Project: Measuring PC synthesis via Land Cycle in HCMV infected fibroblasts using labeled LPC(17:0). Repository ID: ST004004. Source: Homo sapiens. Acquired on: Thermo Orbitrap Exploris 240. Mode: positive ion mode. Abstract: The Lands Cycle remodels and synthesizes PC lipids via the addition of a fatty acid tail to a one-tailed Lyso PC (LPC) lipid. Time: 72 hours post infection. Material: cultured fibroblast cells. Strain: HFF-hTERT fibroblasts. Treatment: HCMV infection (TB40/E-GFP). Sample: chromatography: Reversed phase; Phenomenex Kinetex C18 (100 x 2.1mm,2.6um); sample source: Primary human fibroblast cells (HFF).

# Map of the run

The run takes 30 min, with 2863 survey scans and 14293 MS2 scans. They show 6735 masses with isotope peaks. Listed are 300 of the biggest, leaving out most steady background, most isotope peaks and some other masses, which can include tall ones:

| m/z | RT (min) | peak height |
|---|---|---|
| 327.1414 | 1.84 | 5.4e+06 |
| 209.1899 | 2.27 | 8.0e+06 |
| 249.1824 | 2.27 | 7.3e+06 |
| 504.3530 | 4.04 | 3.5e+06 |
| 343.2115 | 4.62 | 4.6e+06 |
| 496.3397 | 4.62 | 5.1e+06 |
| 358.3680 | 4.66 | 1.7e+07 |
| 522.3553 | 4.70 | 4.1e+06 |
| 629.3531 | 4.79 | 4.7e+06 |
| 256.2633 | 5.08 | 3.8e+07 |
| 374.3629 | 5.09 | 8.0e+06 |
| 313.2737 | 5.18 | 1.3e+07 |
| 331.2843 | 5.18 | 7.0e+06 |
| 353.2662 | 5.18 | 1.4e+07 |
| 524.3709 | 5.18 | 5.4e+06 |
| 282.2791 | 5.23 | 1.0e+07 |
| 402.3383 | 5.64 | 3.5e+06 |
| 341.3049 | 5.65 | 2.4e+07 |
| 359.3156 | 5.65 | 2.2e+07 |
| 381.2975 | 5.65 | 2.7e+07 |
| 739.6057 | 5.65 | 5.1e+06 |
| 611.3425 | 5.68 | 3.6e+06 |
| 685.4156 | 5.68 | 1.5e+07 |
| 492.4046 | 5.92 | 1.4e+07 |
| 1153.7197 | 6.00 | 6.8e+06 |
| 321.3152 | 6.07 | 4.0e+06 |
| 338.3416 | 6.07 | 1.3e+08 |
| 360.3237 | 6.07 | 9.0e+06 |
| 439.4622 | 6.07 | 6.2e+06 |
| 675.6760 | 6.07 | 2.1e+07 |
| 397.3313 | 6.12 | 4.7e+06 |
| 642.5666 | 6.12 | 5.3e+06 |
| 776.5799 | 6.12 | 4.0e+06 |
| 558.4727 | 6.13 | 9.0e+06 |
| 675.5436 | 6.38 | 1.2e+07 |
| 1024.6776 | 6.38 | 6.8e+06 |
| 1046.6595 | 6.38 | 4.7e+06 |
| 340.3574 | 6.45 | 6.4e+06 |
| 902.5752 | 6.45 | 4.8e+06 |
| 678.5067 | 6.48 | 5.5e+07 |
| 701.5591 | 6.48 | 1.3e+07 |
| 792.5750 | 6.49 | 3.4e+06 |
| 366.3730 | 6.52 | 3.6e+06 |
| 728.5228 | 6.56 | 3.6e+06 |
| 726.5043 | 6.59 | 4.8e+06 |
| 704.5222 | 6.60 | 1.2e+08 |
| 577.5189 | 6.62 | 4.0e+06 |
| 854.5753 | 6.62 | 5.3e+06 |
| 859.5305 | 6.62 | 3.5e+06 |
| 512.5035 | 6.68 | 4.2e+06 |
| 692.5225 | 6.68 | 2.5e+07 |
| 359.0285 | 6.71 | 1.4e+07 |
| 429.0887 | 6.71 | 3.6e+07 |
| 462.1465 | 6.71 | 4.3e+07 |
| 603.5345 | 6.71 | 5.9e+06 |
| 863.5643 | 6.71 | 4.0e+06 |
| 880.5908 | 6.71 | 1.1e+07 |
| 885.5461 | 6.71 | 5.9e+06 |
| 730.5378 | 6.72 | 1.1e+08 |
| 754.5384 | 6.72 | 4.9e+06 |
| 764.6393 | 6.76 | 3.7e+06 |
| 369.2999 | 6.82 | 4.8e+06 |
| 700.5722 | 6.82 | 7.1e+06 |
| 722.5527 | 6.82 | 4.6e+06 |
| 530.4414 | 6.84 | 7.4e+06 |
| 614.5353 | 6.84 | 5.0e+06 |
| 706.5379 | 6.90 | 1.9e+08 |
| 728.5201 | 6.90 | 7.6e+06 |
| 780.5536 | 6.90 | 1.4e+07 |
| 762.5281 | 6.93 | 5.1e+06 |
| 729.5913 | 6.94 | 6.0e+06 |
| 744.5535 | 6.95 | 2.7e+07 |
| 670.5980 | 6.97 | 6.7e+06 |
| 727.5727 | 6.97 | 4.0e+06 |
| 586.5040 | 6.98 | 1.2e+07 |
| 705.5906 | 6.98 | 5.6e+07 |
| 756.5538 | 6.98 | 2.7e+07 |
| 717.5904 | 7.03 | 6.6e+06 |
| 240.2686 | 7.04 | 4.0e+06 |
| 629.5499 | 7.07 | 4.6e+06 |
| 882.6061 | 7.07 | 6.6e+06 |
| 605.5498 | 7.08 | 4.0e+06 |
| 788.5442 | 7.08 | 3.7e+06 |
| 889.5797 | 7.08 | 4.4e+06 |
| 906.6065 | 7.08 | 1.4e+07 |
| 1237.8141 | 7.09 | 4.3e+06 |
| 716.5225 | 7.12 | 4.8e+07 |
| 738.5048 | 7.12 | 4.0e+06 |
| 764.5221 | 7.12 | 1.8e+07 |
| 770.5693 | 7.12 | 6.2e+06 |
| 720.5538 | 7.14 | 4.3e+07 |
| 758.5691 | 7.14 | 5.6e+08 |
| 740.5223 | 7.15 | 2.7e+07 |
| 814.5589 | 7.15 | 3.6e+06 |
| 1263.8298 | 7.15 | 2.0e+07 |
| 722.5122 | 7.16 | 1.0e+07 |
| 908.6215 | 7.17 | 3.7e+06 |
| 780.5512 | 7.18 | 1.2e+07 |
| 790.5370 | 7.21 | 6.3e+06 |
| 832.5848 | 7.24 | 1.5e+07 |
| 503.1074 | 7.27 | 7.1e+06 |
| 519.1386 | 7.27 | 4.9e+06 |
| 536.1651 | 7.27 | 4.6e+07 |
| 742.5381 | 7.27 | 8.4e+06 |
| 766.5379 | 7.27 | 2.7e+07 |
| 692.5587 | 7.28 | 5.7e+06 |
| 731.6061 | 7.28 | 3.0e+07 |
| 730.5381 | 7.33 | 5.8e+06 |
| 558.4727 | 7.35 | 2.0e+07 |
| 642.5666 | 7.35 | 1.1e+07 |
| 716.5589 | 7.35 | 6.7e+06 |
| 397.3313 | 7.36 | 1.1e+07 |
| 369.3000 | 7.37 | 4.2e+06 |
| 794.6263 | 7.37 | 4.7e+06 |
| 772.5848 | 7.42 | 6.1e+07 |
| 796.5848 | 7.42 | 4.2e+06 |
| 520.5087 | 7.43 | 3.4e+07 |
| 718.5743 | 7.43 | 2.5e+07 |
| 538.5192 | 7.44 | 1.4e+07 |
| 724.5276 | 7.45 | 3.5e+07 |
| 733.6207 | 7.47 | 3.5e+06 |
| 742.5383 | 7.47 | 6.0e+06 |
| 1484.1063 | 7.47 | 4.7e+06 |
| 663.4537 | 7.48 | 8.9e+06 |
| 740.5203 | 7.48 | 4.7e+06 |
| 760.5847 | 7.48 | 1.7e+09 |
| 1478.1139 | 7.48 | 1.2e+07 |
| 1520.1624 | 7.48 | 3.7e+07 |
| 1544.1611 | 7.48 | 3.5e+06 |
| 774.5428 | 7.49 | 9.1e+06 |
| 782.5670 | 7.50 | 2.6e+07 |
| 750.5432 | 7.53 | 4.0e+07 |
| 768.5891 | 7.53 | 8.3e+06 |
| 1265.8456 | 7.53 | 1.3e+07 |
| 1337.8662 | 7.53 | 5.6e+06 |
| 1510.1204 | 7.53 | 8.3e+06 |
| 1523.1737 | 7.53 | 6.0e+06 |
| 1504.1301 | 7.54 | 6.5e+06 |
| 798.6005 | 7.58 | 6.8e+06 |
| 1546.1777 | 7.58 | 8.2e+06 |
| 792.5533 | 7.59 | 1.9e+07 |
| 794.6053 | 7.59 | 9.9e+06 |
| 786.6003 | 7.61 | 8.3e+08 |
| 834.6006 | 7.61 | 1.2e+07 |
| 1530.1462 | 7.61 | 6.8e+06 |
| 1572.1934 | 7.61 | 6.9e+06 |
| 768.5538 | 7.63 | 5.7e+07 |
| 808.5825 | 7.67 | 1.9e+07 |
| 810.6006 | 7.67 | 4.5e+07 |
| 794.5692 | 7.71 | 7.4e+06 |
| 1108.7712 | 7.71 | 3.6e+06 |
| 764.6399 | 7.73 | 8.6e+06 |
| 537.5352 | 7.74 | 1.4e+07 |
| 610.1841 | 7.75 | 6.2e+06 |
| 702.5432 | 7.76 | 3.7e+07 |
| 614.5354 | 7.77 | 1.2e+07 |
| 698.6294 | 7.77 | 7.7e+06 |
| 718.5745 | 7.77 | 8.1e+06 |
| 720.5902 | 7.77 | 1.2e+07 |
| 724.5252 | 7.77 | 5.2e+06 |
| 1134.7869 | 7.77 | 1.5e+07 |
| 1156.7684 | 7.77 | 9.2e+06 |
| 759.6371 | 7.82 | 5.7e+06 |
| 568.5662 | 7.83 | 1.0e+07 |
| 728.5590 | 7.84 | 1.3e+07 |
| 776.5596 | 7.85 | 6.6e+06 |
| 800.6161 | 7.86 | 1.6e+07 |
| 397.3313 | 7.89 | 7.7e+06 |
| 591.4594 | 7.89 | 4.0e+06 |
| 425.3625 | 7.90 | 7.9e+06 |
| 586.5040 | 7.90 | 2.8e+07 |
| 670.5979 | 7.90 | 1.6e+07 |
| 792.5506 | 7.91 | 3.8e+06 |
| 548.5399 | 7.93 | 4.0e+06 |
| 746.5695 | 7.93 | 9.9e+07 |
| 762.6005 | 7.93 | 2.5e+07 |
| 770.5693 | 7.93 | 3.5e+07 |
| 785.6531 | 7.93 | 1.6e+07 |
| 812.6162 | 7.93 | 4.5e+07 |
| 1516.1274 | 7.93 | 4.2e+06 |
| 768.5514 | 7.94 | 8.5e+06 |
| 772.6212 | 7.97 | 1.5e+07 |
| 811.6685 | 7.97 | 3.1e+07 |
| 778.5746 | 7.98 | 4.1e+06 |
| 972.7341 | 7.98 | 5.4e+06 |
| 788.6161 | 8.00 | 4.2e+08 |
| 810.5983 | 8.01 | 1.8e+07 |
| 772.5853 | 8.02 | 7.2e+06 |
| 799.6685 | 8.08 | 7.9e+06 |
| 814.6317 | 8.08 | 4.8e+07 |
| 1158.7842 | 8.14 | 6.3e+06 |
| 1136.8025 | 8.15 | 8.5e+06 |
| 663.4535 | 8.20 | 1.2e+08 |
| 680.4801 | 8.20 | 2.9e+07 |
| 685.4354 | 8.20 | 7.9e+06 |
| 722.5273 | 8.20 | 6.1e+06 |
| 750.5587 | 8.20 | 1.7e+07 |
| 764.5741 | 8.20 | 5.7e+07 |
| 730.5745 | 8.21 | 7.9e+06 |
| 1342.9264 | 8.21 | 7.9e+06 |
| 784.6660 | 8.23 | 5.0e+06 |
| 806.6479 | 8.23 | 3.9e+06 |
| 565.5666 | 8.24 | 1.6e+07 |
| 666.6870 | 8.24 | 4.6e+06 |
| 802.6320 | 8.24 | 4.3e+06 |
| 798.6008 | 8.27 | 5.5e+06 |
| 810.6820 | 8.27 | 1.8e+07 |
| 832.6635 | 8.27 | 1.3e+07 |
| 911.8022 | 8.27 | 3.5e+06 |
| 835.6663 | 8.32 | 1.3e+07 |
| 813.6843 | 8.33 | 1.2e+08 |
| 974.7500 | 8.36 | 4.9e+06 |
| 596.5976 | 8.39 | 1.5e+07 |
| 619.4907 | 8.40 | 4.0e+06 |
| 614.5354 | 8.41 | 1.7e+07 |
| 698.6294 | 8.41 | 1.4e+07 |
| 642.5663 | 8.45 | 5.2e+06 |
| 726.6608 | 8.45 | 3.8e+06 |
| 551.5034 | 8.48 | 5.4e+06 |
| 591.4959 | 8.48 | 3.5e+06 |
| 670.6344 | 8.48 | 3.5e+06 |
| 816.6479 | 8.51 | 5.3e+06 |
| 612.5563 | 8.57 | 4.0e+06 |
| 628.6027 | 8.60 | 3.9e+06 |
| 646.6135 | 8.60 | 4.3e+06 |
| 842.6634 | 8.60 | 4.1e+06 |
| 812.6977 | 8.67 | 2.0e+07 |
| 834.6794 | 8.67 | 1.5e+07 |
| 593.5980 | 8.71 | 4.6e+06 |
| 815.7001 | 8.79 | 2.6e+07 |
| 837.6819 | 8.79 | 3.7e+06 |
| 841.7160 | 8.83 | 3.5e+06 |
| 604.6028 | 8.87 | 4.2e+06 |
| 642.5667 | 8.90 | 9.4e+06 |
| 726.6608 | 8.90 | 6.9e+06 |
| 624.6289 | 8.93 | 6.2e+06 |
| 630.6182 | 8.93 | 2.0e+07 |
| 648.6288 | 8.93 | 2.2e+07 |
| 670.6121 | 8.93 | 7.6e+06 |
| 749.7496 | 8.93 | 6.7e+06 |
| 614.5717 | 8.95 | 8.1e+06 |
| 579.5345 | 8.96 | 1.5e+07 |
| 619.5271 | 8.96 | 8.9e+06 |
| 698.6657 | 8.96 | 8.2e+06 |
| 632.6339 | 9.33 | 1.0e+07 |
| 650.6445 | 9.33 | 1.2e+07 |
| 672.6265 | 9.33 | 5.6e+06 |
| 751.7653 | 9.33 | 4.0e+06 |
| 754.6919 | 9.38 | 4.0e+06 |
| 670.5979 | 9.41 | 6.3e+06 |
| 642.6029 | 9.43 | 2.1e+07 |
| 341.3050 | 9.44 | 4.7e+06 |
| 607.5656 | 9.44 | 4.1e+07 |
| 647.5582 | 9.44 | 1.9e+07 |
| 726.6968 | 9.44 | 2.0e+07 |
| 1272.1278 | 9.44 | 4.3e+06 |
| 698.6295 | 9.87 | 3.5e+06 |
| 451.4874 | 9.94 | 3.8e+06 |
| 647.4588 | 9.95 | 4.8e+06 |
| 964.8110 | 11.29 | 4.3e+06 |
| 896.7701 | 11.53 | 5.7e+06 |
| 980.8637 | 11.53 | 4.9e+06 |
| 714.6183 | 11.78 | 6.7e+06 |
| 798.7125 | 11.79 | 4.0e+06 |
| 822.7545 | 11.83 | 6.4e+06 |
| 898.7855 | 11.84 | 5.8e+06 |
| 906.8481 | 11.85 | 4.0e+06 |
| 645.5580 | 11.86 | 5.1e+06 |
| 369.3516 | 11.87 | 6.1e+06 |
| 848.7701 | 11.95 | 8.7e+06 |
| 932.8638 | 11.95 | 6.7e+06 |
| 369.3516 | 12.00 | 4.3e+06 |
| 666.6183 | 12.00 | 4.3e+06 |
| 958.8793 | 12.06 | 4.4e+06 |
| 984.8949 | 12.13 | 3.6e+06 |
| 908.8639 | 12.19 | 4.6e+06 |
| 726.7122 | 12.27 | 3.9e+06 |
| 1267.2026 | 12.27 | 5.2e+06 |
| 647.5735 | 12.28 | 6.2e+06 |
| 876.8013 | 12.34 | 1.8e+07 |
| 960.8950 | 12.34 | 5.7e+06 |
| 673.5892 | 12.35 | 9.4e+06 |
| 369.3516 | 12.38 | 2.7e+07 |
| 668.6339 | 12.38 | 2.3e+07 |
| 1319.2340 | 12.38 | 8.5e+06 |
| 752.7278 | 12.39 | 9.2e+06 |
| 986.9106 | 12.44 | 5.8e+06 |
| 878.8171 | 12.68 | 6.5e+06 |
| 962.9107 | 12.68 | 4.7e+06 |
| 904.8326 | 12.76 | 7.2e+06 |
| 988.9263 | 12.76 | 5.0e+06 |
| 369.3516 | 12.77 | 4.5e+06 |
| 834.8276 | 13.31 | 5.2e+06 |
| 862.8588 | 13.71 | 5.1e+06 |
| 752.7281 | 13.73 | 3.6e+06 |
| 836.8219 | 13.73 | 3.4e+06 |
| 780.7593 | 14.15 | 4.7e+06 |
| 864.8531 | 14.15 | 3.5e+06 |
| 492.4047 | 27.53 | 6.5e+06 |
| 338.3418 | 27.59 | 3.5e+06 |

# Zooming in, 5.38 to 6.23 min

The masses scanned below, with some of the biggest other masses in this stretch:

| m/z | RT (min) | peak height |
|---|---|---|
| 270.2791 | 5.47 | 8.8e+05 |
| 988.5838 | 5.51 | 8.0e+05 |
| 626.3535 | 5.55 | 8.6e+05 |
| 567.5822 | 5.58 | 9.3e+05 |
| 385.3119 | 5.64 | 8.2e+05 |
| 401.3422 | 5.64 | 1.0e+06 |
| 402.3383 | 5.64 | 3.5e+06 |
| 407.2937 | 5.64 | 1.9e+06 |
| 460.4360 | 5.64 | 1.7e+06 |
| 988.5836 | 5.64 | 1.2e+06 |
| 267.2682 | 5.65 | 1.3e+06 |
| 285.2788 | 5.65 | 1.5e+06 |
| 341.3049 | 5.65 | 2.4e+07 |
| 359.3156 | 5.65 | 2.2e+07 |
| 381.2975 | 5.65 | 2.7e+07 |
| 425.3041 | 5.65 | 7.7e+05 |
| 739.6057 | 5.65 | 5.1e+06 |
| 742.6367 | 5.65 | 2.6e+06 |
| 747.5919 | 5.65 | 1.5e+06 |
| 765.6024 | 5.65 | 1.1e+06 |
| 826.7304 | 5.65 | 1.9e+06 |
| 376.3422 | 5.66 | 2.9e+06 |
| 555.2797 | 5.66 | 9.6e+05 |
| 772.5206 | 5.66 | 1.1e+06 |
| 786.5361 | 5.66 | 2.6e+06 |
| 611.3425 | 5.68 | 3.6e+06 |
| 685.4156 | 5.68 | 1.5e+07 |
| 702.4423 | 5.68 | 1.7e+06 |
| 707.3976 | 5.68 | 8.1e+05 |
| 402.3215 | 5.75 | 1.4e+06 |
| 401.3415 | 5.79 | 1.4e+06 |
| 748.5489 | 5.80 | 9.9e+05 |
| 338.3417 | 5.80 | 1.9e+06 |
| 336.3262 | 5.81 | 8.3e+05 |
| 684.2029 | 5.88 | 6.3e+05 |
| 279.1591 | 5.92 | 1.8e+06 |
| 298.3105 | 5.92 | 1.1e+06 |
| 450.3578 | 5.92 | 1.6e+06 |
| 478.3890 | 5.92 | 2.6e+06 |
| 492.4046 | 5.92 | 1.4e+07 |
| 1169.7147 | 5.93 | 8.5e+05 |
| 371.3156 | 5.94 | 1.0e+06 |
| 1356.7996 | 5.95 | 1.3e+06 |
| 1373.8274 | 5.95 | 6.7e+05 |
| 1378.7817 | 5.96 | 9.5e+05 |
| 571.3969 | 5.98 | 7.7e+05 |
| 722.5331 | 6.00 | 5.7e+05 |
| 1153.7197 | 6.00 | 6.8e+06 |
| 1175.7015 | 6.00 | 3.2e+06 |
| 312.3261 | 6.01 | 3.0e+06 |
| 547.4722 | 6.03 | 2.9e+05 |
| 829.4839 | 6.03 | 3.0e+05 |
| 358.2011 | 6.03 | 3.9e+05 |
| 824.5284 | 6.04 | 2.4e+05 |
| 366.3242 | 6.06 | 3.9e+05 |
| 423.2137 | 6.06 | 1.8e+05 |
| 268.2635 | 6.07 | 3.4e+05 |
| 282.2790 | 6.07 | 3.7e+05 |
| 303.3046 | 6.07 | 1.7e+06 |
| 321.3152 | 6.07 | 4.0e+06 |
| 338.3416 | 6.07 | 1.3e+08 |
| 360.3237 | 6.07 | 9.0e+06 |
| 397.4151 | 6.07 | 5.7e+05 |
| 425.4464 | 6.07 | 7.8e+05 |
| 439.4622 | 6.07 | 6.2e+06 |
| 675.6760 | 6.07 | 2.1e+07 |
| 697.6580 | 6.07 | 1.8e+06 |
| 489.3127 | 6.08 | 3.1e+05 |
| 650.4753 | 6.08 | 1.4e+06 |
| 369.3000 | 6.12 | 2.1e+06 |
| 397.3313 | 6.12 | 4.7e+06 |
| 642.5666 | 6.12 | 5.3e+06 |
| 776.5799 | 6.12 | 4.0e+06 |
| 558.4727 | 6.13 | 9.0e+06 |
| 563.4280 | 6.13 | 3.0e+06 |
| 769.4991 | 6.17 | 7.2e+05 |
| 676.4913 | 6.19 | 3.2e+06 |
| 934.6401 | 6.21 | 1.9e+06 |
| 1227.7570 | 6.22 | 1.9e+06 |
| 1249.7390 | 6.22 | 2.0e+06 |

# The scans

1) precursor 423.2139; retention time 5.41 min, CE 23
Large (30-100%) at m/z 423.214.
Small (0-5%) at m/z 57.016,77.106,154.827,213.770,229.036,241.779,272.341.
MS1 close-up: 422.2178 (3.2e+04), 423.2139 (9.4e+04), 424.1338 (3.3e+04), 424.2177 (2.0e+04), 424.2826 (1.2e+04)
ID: Best ion formula, uncertain: C19H36O8P+. May be an in-source fragment.

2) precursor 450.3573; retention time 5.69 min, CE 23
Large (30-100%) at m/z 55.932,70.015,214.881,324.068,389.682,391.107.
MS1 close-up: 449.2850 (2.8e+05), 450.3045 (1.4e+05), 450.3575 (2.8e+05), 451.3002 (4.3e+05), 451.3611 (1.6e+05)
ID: Best ion formula, uncertain: C27H48NO4+. A better scan would help confirm this. Much of the strong signal is not assigned to this ion.

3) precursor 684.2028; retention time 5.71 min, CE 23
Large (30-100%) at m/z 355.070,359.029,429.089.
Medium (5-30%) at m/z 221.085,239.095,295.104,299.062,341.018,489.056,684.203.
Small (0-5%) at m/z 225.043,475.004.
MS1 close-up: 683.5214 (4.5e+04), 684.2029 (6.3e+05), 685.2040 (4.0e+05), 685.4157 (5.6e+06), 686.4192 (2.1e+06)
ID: Likely siloxane background ion. (p = 0.95)

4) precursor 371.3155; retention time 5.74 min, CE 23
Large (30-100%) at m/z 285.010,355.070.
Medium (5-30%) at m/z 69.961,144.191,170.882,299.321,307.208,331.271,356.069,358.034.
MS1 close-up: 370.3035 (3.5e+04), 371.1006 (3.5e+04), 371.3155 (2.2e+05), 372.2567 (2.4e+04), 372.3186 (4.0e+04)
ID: Likely siloxane background ion. A better scan would help confirm this. (p = 0.93)

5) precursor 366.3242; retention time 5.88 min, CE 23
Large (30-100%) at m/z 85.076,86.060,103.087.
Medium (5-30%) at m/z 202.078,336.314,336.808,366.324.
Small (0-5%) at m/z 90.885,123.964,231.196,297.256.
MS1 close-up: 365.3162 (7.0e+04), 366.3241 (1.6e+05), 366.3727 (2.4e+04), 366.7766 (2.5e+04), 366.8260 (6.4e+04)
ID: Losses from the precursor: CH2O to 336.314.

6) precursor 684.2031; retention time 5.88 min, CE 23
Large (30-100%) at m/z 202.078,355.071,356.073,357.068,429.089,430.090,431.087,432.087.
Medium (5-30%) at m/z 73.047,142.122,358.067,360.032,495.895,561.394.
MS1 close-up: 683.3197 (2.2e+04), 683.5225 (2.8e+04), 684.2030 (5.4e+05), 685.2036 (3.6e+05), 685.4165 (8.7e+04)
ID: Likely siloxane background ion. A better scan would help confirm this. (p = 0.93)

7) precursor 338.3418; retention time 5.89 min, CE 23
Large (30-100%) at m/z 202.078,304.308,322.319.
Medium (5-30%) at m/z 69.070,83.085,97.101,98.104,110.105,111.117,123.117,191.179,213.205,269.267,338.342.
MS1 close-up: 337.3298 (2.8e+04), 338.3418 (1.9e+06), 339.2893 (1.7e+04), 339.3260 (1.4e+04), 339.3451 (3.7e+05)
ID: Ion formula C22H44NO+; adduct and structure open. A better scan would help confirm this. Much of the strong signal is not assigned to this ion.

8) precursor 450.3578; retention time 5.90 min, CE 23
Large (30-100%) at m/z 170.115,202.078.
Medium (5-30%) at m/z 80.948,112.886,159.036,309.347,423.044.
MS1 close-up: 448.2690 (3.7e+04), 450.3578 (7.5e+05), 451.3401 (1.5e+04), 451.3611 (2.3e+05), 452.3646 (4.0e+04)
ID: Best ion formula, uncertain: C27H48NO4+. Much of the strong signal is not assigned to this ion.

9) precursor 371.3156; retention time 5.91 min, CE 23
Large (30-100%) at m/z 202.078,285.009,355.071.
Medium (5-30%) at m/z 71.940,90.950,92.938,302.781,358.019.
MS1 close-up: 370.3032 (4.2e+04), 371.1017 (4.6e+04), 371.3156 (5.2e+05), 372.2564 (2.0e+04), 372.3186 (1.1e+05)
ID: Likely siloxane background ion. (p = 0.95)

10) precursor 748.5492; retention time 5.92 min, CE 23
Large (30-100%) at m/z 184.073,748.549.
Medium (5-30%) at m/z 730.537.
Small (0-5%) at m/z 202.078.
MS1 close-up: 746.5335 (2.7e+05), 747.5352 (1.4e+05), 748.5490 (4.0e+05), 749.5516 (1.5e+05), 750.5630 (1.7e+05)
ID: A weak lead: PS O-34:1, C40H78NO9P, [M+H]+. (p = 0.54).
Assigned peaks: 184.073 = C5H15NO4P+; 730.537 = C40H77NO8P+; 748.549 = C40H79NO9P+ precursor

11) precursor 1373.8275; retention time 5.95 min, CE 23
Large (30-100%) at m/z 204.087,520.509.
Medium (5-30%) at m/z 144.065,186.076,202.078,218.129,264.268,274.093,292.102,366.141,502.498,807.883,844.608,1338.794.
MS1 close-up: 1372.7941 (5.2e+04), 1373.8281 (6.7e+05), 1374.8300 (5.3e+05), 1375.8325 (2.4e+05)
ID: C65H121N4O26+; most likely C65H117N3O26 as [M+NH4]+. No structure assigned. (p = 0.93). Class: Sphingolipids.
Ranked candidates for C65H117N3O26 [M+NH4]+: 44% GM2 d18:1/16:0, CCCCCCCCCCCCCC=CC(O)C(COC1OC(CO)C(OC2OC(CO)C(OC3OC(CO)C(O)C(O)C3NC(C)=O)C(OC3(C(=O)O)CC(O)C(NC(C)=O)C(C(O)C(O)CO)O3)C2O)C(O)C1O)NC(=O)CCCCCCCCCCCCCCC; 6% GM2 d20:1/14:0, CCCCCCCCCCCCCCCC=CC(O)C(COC1OC(CO)C(OC2OC(CO)C(OC3OC(CO)C(O)C(O)C3NC(C)=O)C(OC3(C(=O)O)CC(O)C(NC(C)=O)C(C(O)C(O)CO)O3)C2O)C(O)C1O)NC(=O)CCCCCCCCCCCCC; 50% none of these
Assigned peaks: 144.065 = C6H10NO3+; 186.076 = C8H12NO4+; 202.078 = C16H10+•; 204.087 = C8H14NO5+; 218.129 = C12H16N3O+; 264.268 = C18H34N+; 274.093 = C11H16NO7+; 292.102 = C11H18NO8+; 502.498 = C34H64NO+

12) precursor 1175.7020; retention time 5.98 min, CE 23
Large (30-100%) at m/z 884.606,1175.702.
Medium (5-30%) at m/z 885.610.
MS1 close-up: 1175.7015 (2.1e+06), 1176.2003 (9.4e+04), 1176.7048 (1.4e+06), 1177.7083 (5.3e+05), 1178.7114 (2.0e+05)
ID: [M+Na]+ of C57H104N2O21; a weak lead is CCCCCCCCCCC=CC(O)C(COC1OC(CO)C(OC2OC(CO)C(O)C(OC3(C(=O)O)CC(O)C(NC(C)=O)C(C(O)C(O)CO)O3)C2O)C(O)C1O)NC(=O)CCCCCCCCCCCCCCCCCC or something close to it. (p = 0.52) Class: Sphingolipids.

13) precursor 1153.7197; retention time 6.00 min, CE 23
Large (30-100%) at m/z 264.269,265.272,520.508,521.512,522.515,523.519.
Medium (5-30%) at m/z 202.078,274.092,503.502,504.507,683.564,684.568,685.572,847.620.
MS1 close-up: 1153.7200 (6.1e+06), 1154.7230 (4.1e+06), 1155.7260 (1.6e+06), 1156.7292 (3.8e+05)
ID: Comes out with scan 12, and the two masses fit one molecule, C57H104N2O21, as [M+Na]+ there and [M+H]+ here. So this ion is probably C57H105N2O21+.

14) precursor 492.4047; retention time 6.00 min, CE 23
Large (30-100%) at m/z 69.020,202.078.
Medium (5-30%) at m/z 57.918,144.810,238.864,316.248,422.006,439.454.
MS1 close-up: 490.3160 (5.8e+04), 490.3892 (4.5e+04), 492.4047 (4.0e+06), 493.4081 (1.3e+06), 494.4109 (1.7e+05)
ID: Best ion formula, uncertain: C30H54NO4+. A better scan would help confirm this.

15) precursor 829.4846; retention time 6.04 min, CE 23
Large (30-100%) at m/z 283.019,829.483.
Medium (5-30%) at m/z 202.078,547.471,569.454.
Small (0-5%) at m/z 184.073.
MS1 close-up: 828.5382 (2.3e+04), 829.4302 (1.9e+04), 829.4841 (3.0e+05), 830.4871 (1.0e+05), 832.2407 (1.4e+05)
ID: [M+Na]+ of PI 32:2, C41H75O13P. (p = 0.96).
Assigned peaks: 283.019 = C6H13NaO9P+; 547.471 = C35H63O4+; 829.483 = C41H75NaO13P+ precursor

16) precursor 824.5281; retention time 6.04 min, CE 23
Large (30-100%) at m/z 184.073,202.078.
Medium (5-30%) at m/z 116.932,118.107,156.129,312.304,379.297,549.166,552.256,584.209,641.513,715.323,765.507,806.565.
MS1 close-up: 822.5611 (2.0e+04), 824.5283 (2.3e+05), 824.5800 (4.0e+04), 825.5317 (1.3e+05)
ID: Comes out with scan 15, and together they fit one molecule, C41H75O13P, as [M+Na]+ there and [M+NH4]+ here. So this ion is probably C41H79NO13P+.
Assigned peaks: 184.073 = C5H15NO4P+; 379.297 = C20H44O4P+; 552.256 = C24H43NO11P+; 641.513 = C34H74O8P+

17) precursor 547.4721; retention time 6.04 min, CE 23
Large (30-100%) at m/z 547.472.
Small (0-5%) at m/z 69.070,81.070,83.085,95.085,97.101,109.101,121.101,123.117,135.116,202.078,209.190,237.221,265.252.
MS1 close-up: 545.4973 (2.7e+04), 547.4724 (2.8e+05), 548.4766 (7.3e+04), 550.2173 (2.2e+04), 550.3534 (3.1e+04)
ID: Comes out with scan 15, whose fragments include this mass, so it may be a piece formed before the scan. Without that clue: Best ion formula, uncertain: C35H63O4+. (p = 0.84).
Assigned peaks: 69.070 = C5H9+; 81.070 = C6H9+; 83.085 = C6H11+; 95.085 = C7H11+; 97.101 = C7H13+; 109.101 = C8H13+; 121.101 = C9H13+; 123.117 = C9H15+; 135.116 = C10H15+; 209.190 = C14H25O+; 237.221 = C16H29O+; 265.252 = C18H33O+; 547.472 = C35H63O4+ precursor

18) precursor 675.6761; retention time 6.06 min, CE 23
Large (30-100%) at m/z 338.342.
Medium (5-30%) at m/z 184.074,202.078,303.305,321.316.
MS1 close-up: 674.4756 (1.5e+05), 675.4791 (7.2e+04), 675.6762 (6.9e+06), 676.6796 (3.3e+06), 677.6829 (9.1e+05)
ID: Ion formula C44H87N2O2+; adduct and structure open. (p = 0.98).
Assigned peaks: 303.305 = C22H39+; 321.316 = C22H41O+; 338.342 = C22H44NO+

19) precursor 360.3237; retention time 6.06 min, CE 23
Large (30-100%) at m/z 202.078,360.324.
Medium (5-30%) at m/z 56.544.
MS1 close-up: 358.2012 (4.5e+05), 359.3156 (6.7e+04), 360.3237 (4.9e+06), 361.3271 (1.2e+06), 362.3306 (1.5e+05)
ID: Ion formula C22H43NNaO+; adduct and structure open. This ion alone may not settle the call.

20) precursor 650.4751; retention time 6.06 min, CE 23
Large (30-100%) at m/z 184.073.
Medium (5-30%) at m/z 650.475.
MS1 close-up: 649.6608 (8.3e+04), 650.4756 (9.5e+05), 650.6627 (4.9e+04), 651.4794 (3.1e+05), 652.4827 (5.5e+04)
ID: Likely the lipid PC 26:0 (C34H68NO8P, [M+H]+). (p = 0.72).
Assigned peaks: 184.073 = C5H15NO4P+; 650.475 = C34H69NO8P+ precursor

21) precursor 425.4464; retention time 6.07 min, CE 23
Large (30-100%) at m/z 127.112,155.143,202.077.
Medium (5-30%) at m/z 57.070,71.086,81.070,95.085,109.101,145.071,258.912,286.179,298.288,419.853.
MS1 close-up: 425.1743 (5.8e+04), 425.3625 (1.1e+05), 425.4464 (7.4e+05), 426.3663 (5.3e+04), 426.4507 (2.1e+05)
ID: Not annotated.

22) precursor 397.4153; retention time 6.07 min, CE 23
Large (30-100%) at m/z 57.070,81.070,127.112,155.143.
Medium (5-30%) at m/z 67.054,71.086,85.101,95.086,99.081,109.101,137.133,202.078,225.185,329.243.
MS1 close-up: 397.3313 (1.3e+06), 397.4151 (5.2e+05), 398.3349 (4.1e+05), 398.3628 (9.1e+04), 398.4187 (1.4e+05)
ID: No confident match or formula. The spectrum may be mixed.

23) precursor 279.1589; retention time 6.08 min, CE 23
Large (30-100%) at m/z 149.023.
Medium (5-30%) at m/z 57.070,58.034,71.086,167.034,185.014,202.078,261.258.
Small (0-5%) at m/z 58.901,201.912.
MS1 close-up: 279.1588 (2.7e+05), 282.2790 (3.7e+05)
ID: [M+H]+ of C16H22O4; a weak lead is MEHP, CCCCC(CC)COC(=O)c1ccccc1C(=O)O or something close to it. (p = 0.65). Class: Benzene and substituted derivatives.
Ranked candidates for C16H22O4 [M+H]+: 32% MEHP, CCCCC(CC)COC(=O)c1ccccc1C(=O)O; 4% Octyl hydrogen phthalate, CCCCCCCCOC(=O)c1ccccc1C(=O)O; 64% none of these
Assigned peaks: 57.070 = C4H9+; 71.086 = C5H11+; 149.023 = C8H5O3+; 167.034 = C8H7O4+

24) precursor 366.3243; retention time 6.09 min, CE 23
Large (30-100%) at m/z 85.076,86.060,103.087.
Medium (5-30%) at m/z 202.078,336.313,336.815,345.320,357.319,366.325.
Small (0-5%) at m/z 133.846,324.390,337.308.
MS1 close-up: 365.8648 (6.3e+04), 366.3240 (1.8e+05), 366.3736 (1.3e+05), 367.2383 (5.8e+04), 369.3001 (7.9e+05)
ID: Not annotated. The spectrum may be mixed.

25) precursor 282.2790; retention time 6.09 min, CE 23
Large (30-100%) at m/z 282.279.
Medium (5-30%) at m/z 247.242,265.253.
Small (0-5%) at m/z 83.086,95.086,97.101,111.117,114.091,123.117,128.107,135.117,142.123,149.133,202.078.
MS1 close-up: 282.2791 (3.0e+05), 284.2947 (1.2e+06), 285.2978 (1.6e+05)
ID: A weak lead: FA 18:1 amide, C18H35NO, [M+H]+. (p = 0.57).
Assigned peaks: 83.086 = C6H11+; 95.086 = C7H11+; 97.101 = C7H13+; 111.117 = C8H15+; 114.091 = C6H12NO+; 123.117 = C9H15+; 128.107 = C7H14NO+; 135.117 = C10H15+; 142.123 = C8H16NO+; 149.133 = C11H17+; 247.242 = C18H31+; 265.253 = C18H33O+; 282.279 = C18H36NO+ precursor

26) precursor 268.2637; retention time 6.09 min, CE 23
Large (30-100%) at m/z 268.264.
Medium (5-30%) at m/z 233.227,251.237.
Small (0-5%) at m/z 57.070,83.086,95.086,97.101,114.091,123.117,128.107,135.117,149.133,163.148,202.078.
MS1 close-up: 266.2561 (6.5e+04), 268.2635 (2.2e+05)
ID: A weak lead: FA 17:1 amide, C17H33NO, [M+H]+. (p = 0.56).
Assigned peaks: 57.070 = C4H9+; 83.086 = C6H11+; 95.086 = C7H11+; 97.101 = C7H13+; 114.091 = C6H12NO+; 123.117 = C9H15+; 128.107 = C7H14NO+; 135.117 = C10H15+; 233.227 = C17H29+; 251.237 = C17H31O+; 268.264 = C17H34NO+ precursor

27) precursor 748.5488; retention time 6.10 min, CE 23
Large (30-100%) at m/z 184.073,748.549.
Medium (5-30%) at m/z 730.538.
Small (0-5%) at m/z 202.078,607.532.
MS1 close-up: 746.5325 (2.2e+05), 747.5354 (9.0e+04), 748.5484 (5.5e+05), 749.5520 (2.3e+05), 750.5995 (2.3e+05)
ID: A weak lead: PC 32:1;O, C40H78NO9P, [M+H]+. (p = 0.80).
Assigned peaks: 184.073 = C5H15NO4P+; 730.538 = C40H77NO8P+; 748.549 = C40H79NO9P+ precursor

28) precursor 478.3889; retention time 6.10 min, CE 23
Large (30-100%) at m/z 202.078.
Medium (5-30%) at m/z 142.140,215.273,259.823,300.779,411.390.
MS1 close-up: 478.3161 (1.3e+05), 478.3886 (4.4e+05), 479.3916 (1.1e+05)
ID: Best ion formula, uncertain: C29H52NO4+.

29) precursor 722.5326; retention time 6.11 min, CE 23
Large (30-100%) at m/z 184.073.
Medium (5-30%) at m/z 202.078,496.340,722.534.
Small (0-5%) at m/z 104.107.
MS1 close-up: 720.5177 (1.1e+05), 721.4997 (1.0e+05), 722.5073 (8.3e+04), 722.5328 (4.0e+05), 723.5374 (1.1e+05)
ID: Likely the lipid PS O-32:0 (C38H76NO9P, [M+H]+). (p = 0.88).
Assigned peaks: 184.073 = C5H15NO4P+; 496.340 = C24H51NO7P+; 722.534 = C38H77NO9P+ precursor

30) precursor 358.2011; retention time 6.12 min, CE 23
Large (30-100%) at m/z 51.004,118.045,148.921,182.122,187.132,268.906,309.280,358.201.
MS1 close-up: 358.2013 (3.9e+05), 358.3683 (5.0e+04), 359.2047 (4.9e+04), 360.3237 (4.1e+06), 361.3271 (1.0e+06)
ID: Ion formula C21H28NO4+; adduct and structure open. A better scan would help confirm this.

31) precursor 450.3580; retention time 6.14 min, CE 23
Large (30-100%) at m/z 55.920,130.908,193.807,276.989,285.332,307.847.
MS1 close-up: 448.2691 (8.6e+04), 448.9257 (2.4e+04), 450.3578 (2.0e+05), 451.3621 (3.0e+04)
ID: Best ion formula, uncertain: C27H48NO4+. A better scan would help confirm this. Much of the strong signal is not assigned to this ion.

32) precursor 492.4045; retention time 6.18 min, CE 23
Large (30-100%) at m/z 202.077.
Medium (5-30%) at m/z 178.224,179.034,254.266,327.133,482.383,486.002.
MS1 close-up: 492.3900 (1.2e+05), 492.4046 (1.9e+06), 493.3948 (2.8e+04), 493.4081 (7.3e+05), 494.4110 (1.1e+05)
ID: Best ion formula, uncertain: C30H54NO4+. A better scan would help confirm this.

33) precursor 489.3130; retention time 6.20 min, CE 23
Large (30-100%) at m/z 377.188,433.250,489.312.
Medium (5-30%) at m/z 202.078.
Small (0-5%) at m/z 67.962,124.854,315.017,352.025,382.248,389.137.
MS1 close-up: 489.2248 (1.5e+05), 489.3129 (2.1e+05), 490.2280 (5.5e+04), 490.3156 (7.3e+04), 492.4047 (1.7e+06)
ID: C29H46O4P+; most likely C29H45O4P as [M+H]+. No structure assigned. A better scan would help confirm this. (p = 0.85).
Ranked candidates for C29H45O4P [M+H]+: 33% bis(2,4-ditert-butylphenyl) methyl phosphate, COP(=O)(Oc1ccc(C(C)(C)C)cc1C(C)(C)C)Oc1ccc(C(C)(C)C)cc1C(C)(C)C; 67% none of these
Assigned peaks: 202.078 = C16H10+•; 377.188 = C21H30O4P+; 433.250 = C25H38O4P+; 489.312 = C29H46O4P+ precursor

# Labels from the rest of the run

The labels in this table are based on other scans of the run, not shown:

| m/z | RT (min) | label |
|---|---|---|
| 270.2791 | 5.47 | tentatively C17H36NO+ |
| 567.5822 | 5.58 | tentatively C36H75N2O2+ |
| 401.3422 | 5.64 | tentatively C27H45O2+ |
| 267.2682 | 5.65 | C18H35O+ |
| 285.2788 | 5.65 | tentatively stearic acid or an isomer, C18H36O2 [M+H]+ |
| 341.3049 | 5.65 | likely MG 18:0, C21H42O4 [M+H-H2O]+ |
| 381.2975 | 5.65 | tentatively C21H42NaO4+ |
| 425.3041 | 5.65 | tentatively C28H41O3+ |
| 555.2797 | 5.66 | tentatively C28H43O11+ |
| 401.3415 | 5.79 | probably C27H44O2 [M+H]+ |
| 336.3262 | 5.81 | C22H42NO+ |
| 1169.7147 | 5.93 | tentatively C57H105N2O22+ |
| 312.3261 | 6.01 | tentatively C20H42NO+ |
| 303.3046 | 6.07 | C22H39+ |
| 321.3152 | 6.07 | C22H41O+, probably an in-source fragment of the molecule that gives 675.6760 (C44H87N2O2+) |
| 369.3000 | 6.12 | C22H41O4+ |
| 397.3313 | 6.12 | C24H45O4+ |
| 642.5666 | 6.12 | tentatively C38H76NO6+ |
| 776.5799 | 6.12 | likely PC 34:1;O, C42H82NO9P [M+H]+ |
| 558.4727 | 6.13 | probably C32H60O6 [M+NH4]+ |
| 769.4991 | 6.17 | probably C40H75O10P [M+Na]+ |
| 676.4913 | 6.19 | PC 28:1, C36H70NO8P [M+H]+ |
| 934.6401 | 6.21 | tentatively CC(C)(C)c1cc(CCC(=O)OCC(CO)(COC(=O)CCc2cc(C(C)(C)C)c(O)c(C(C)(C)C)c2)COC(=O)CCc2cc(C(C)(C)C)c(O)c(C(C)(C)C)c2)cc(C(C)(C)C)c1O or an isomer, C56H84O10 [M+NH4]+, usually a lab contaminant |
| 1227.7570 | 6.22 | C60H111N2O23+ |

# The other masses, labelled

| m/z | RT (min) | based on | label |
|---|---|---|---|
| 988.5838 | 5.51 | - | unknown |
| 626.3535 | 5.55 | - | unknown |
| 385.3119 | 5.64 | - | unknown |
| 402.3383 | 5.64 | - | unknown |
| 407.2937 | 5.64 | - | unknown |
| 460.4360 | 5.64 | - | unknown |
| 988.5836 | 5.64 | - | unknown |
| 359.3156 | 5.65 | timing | probably [M+H]+ of the molecule that gives 381.2975 (tentatively C21H42O4) |
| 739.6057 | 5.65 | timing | probably [2M+Na]+ of the molecule that gives 341.3049 (likely MG 18:0) |
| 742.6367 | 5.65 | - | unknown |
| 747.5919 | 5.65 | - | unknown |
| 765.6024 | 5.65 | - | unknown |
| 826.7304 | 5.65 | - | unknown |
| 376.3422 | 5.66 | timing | probably [M+NH4]+ of the molecule that gives 381.2975 (tentatively C21H42O4) |
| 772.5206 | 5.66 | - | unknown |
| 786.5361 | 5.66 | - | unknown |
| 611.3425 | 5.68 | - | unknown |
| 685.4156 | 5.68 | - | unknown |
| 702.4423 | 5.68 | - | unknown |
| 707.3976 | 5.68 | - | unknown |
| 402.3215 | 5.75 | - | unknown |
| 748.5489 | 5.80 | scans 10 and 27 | tentatively PS O-34:1, C40H78NO9P [M+H]+ |
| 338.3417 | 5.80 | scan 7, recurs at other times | probably C22H44NO+ (the spectrum may be mixed) (perhaps background, or a peak's tail) |
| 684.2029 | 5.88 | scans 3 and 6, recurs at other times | probably a siloxane background ion (perhaps background, or a peak's tail) |
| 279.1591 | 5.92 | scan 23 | tentatively MEHP or an isomer, C16H22O4 [M+H]+, usually a lab contaminant |
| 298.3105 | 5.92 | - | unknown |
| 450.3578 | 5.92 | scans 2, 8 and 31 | tentatively C27H48NO4+ (the spectrum may be mixed) |
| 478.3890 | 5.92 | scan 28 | tentatively C29H52NO4+ |
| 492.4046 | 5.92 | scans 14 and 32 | tentatively C30H54NO4+ |
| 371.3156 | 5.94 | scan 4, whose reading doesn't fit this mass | unknown |
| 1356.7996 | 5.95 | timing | probably [M+H]+ of the molecule that gives 1373.8274 (C65H117N3O26) |
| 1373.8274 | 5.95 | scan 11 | probably C65H117N3O26 [M+NH4]+ |
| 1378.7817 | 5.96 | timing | probably [M+Na]+ of the molecule that gives 1373.8274 (C65H117N3O26) |
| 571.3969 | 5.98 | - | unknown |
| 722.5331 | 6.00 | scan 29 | likely PS O-32:0, C38H76NO9P [M+H]+ |
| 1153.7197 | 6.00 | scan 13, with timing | probably [M+H]+ of the molecule that gives 1175.7015 (C57H104N2O21) |
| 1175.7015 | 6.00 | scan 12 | tentatively CCCCCCCCCCC=CC(O)C(COC1OC(CO)C(OC2OC(CO)C(O)C(OC3(C(=O)O)CC(O)C(NC(C)=O)C(C(O)C(O)CO)O3)C2O)C(O)C1O)NC(=O)CCCCCCCCCCCCCCCCCC or an isomer, C57H104N2O21 [M+Na]+ |
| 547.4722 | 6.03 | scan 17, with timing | C35H63O4+, probably an in-source fragment of the molecule that gives 829.4839 (PI 32:2) |
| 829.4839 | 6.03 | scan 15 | PI 32:2, C41H75O13P [M+Na]+ |
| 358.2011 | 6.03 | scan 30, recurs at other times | probably C21H28NO4+ (perhaps background, or a peak's tail) |
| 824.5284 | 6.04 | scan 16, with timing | probably [M+NH4]+ of the molecule that gives 829.4839 (PI 32:2) |
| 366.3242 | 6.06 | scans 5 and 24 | unknown |
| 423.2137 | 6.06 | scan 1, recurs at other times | tentatively C19H36O8P+ (perhaps background, or a peak's tail) |
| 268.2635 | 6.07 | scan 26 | tentatively FA 17:1 amide, C17H33NO [M+H]+, usually a lab contaminant |
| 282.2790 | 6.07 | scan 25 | tentatively FA 18:1 amide, C18H35NO [M+H]+, usually a lab contaminant |
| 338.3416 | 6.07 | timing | probably [M+H]+ of the molecule that gives 360.3237 (C22H43NO) |
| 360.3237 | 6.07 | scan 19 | probably C22H43NNaO+, which with 338.3416, 675.6760 and 697.6580 fits [M+Na]+ of C22H43NO |
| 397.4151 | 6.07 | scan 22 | unknown |
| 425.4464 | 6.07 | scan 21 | unknown |
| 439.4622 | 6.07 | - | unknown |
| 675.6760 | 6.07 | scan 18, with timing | probably [2M+H]+ of the molecule that gives 360.3237 (C22H43NO) |
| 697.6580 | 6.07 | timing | probably [2M+Na]+ of the molecule that gives 360.3237 (C22H43NO) |
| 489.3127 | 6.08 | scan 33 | probably C29H45O4P [M+H]+ |
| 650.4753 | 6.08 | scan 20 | likely PC 26:0, C34H68NO8P [M+H]+ |
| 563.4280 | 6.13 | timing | probably [M+Na]+ of the molecule that gives 558.4727 (C32H60O6) |
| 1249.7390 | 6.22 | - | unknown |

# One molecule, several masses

- At 5.65 min, 2 masses probably come from one molecule, likely MG 18:0 (C21H42O4): 341.3049 [M+H-H2O]+ and 739.6057 [2M+Na]+.
- At 5.65 min, 3 masses probably come from one molecule, C21H42O4: 381.2975 [M+Na]+, 359.3156 [M+H]+ and 376.3422 [M+NH4]+.
- At 5.95 min, 3 masses probably come from one molecule, C65H117N3O26: 1373.8274 [M+NH4]+, 1356.7996 [M+H]+ and 1378.7817 [M+Na]+.
- At 6.00 min, 2 masses probably come from one molecule, tentatively CCCCCCCCCCC=CC(O)C(COC1OC(CO)C(OC2OC(CO)C(O)C(OC3(C(=O)O)CC(O)C(NC(C)=O)C(C(O)C(O)CO)O3)C2O)C(O)C1O)NC(=O)CCCCCCCCCCCCCCCCCC or an isomer (C57H104N2O21): 1175.7015 [M+Na]+ and 1153.7197 [M+H]+.
- At 6.03 min, 3 masses probably come from one molecule, PI 32:2 (C41H75O13P): 829.4839 [M+Na]+, 824.5284 [M+NH4]+ and 547.4722 fragment.
- At 6.07 min, 4 masses probably come from one molecule, C22H43NO: 360.3237 [M+Na]+, 338.3416 [M+H]+, 675.6760 [2M+H]+ and 697.6580 [2M+Na]+.
- At 6.13 min, 2 masses probably come from one molecule, C32H60O6: 558.4727 [M+NH4]+ and 563.4280 [M+Na]+.